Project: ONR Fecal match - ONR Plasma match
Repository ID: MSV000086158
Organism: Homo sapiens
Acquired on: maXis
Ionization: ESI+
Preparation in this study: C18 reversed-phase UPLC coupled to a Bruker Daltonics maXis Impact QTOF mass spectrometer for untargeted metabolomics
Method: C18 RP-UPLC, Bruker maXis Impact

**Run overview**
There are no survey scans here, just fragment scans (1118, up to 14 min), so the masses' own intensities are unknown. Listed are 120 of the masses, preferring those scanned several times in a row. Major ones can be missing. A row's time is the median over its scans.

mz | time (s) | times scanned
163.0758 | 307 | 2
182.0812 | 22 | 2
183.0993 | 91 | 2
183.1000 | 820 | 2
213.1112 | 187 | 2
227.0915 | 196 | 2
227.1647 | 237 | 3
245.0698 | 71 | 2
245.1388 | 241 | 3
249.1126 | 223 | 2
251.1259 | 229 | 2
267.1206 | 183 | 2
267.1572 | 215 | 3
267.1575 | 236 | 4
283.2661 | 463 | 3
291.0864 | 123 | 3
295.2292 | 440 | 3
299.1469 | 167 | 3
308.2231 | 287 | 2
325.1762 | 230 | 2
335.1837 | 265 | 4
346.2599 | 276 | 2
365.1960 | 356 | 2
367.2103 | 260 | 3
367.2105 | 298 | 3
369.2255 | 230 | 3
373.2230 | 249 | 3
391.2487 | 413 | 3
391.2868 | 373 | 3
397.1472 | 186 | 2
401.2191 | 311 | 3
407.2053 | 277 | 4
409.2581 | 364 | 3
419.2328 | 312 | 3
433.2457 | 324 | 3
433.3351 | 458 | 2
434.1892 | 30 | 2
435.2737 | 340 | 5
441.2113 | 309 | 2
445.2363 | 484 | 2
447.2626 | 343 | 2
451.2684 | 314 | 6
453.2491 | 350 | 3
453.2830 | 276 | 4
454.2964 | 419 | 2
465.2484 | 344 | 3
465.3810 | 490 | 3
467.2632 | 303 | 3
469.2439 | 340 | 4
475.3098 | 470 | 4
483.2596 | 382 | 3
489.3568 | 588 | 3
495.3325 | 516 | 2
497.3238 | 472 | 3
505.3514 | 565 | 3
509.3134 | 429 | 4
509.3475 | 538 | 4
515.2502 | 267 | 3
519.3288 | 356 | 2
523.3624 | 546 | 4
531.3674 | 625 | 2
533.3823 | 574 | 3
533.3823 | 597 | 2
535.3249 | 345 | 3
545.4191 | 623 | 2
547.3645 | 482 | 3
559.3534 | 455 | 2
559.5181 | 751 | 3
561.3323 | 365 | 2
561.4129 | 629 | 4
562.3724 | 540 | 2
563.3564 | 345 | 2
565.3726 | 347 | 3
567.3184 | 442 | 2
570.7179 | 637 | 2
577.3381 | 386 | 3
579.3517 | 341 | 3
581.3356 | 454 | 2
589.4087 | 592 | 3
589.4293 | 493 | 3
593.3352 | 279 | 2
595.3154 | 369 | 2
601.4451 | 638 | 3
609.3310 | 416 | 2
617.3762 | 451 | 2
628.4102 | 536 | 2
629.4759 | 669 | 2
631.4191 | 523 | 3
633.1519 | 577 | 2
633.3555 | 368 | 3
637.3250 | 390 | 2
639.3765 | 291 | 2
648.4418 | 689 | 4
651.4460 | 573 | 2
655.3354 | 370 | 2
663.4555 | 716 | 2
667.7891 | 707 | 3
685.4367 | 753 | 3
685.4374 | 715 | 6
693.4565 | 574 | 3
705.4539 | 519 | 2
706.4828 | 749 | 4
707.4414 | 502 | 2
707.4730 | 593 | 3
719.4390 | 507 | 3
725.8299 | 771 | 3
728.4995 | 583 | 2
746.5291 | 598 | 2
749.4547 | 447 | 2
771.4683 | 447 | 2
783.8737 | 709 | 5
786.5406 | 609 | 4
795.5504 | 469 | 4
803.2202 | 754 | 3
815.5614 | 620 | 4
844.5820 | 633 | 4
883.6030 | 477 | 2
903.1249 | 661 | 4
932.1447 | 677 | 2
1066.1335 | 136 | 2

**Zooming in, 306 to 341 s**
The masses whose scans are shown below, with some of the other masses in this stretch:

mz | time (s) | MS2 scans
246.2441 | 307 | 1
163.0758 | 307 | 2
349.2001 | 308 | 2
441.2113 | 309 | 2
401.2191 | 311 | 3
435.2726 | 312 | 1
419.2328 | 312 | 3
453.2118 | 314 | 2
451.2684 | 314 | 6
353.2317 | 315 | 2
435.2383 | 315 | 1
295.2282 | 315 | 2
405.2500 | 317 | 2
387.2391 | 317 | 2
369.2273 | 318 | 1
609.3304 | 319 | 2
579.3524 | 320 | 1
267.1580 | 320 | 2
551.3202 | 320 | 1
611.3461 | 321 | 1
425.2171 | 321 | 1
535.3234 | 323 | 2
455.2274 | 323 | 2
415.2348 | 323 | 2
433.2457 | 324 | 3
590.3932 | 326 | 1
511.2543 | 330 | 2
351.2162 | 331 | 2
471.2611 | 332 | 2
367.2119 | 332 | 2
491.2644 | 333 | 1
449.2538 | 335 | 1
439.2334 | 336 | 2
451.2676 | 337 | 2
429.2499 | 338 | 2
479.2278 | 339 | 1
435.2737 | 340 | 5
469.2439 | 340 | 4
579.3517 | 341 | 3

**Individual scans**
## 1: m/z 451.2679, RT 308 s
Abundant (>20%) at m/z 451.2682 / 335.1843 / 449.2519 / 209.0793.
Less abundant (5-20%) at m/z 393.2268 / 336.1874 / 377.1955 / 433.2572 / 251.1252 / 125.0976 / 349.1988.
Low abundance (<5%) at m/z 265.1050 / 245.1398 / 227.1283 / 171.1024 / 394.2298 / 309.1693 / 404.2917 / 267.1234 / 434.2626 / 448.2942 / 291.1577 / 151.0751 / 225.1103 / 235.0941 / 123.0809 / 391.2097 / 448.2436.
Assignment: Losses from the precursor: H2O to 433.2572. Ion formula probably C23H40NaO7+.

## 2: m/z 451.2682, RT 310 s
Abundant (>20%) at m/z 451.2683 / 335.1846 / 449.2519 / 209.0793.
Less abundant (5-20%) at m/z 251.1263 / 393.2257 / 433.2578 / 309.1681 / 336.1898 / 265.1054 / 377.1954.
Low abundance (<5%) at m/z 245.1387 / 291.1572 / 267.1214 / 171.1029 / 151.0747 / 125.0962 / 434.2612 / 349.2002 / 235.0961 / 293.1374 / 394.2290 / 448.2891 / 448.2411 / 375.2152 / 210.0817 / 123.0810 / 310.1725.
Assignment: Losses from the precursor: H2O to 433.2578. Ion formula probably C23H40NaO7+.

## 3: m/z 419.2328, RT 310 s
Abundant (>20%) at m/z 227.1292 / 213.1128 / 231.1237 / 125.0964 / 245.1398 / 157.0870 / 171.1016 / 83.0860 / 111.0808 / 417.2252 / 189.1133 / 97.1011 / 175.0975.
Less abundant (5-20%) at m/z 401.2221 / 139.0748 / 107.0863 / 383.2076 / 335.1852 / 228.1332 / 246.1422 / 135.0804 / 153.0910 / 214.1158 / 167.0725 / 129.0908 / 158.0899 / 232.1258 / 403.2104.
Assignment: Losses from the precursor: H2O to 401.2221. Small ions: 107.0863 C8H11+, 97.1011 C7H13+, 83.0860 C6H11+. Formula candidates: C20H35O9+, score 0.60; C21H31N4O5+, score 0.09. If right, neutral C20H34O9, [M+H]+.

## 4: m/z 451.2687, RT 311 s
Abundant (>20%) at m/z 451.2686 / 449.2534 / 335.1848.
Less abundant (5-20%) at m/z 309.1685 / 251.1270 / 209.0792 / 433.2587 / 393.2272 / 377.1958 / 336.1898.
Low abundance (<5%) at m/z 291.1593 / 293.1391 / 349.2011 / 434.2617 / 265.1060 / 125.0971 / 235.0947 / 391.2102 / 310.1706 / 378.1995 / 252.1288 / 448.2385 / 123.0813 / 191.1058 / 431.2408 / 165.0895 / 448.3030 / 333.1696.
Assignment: Losses from the precursor: H2O to 433.2587. Ion formula probably C23H40NaO7+.

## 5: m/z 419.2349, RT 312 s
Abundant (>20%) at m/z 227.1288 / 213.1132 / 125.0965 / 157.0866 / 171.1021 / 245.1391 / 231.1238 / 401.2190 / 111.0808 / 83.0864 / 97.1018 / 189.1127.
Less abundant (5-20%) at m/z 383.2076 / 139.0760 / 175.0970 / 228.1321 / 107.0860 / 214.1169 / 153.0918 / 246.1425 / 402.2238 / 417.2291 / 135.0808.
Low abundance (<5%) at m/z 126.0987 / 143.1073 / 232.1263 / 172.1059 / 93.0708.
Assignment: Small ions: 107.0860 C8H11+, 97.1018 C7H13+, 83.0864 C6H11+.

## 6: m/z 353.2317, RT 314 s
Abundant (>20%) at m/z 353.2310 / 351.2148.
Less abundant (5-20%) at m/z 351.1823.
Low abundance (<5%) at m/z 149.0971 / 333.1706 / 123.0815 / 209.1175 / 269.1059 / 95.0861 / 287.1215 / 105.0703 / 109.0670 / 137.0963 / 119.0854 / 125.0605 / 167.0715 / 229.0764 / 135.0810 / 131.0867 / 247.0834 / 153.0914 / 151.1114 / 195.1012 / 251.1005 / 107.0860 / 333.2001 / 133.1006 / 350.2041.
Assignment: Ion formula C18H34NaO5+; adduct and structure open. A better scan would help confirm this.

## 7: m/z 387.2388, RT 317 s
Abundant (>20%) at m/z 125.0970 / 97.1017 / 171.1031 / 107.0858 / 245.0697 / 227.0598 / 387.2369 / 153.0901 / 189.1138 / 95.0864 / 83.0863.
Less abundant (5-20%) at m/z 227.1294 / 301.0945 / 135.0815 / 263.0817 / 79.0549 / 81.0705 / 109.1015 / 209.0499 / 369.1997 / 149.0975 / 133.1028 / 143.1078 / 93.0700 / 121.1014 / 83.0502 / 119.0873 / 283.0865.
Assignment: Ion formula C20H35O7+; adduct and structure open.

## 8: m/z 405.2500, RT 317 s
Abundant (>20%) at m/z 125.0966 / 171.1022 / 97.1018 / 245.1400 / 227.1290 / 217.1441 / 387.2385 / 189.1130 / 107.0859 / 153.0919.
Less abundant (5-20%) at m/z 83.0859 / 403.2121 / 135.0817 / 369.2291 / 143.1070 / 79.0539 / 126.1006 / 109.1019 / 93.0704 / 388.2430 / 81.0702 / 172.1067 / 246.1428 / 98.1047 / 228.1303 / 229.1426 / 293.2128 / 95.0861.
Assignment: Losses from the precursor: H2O to 387.2385, 2 H2O to 369.2291. Ion formula probably C20H37O8+.

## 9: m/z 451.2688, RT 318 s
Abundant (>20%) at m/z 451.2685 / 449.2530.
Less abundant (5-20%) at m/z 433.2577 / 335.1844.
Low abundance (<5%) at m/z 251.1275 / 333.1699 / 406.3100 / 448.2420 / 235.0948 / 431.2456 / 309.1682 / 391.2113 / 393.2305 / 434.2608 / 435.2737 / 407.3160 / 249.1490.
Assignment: Losses from the precursor: H2O to 433.2577. Ion formula probably C23H40NaO7+. A better scan would help confirm this.

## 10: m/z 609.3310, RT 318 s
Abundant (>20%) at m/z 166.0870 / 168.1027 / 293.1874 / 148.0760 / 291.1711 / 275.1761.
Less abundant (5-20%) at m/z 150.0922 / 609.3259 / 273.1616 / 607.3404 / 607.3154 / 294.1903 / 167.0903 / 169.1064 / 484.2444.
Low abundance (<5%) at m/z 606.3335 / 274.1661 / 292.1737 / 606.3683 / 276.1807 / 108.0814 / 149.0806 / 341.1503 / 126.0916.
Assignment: Likely formula C33H44N4O7 ([M+H]+, ion C33H45N4O7+).
Ranked candidates for C33H44N4O7 [M+H]+: 0.10 CCC1=C(C)C(Cc2[nH]c(Cc3[nH]c(CC4NC(=O)C(C)=C4CCO)c(C)c3CCC(=O)O)c(CCC(=O)O)c2C)NC1=O; 0.90 something else

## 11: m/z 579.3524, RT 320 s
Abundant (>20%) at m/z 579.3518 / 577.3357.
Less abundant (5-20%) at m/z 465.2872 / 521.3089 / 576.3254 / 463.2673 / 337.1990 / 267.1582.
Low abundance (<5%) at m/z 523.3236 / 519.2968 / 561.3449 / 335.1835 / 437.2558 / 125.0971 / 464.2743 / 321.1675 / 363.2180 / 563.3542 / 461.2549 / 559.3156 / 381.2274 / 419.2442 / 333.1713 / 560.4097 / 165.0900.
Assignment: Formula candidates: C30H52NaO9+, score 0.42.

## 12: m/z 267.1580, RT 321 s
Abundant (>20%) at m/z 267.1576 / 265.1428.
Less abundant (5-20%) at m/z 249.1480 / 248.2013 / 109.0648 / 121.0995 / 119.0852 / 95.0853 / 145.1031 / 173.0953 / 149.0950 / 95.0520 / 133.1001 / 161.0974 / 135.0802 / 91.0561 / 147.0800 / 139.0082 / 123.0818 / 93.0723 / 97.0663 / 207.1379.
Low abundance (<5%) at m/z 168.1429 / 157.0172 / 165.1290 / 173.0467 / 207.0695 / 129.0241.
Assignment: Losses from the precursor: H2O to 249.1480, C2H4O2 to 207.1379, C6H10O4 to 121.0995. Ion formula probably C13H24NaO4+.

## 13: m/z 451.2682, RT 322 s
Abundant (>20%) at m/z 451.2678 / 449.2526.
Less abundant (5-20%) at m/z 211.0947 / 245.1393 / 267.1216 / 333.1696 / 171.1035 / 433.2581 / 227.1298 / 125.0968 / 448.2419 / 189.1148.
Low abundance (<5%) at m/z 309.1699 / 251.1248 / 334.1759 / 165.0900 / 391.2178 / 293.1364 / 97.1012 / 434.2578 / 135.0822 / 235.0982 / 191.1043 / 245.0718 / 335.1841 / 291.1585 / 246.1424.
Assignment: Losses from the precursor: H2O to 433.2581. Ion formula probably C23H40NaO7+.

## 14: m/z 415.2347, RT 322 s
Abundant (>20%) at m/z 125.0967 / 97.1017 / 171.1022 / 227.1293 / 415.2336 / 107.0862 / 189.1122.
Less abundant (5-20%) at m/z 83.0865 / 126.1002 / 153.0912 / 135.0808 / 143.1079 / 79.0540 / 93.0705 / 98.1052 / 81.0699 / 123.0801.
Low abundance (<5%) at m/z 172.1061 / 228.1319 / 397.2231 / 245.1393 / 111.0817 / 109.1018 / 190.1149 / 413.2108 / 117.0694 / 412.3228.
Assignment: Ion formula C21H35O8+; adduct and structure open.

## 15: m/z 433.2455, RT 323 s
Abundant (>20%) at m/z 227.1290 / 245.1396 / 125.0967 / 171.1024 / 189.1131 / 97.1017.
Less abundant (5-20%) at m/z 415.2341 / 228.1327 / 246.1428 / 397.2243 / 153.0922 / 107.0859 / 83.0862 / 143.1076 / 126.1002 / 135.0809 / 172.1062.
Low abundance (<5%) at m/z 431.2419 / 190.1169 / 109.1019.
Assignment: Ion formula probably C21H37O9+.

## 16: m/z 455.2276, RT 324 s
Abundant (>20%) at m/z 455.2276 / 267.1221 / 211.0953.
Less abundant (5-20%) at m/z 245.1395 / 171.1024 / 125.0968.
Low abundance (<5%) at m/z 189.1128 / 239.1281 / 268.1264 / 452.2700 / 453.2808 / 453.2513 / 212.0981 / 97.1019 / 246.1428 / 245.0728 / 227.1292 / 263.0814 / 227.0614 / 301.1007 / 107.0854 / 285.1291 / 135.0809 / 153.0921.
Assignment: Ion formula probably C21H36NaO9+.

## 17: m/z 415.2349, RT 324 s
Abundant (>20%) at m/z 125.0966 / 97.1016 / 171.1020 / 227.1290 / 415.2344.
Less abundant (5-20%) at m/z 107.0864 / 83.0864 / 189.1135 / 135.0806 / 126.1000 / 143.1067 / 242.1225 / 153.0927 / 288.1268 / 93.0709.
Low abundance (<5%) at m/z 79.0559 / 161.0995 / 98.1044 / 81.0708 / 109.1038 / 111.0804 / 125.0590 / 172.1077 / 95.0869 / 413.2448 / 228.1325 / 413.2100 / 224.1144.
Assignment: Ion formula probably C21H35O8+.

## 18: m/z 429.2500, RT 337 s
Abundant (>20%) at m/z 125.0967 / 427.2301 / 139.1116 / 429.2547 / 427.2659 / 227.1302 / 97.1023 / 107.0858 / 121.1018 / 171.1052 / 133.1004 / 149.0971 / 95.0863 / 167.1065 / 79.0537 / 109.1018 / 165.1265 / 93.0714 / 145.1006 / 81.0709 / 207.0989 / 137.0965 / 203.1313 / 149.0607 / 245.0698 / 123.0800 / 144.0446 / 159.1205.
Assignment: Small ions: 121.1018 C9H13+, 109.1018 C8H13+, 97.1023 C7H13+, 95.0863 C7H11+, 93.0714 C7H9+.

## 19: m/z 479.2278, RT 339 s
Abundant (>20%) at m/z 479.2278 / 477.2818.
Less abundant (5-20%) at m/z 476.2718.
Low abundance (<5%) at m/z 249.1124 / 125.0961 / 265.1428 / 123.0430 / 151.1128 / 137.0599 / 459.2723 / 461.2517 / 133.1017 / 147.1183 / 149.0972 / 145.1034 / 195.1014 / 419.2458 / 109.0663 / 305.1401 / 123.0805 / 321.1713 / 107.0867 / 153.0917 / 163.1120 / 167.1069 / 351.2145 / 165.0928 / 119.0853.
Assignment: Small ions: 147.1183 C11H15+, 133.1017 C10H13+, 109.0663 C7H9O+, 107.0867 C8H11+.

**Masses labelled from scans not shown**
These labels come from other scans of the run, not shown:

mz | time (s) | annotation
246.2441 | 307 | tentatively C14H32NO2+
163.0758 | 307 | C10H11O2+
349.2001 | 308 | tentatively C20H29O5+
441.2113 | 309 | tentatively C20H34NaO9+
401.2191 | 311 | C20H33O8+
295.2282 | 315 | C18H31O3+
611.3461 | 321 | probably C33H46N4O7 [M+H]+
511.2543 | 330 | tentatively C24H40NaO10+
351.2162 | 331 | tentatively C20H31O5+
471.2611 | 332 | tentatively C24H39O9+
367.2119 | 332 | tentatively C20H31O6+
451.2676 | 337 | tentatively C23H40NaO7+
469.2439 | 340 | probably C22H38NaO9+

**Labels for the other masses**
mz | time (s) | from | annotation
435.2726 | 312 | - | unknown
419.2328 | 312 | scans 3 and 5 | unknown
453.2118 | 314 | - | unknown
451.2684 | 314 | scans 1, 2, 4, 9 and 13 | tentatively C23H40NaO7+
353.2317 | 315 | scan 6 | probably C18H34NaO5+
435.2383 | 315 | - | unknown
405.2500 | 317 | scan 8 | tentatively C20H37O8+
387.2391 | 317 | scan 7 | C20H35O7+
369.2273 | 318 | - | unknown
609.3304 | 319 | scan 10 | probably C33H44N4O7 [M+H]+
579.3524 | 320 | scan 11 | unknown
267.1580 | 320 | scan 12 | tentatively C13H24NaO4+
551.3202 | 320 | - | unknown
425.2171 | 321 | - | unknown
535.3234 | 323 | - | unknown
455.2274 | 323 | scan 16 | tentatively C21H36NaO9+
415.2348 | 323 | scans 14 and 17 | C21H35O8+
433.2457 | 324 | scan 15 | tentatively C21H37O9+
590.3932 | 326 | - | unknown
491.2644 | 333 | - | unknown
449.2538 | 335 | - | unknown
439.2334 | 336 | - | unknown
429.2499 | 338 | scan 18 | unknown
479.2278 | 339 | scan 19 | unknown
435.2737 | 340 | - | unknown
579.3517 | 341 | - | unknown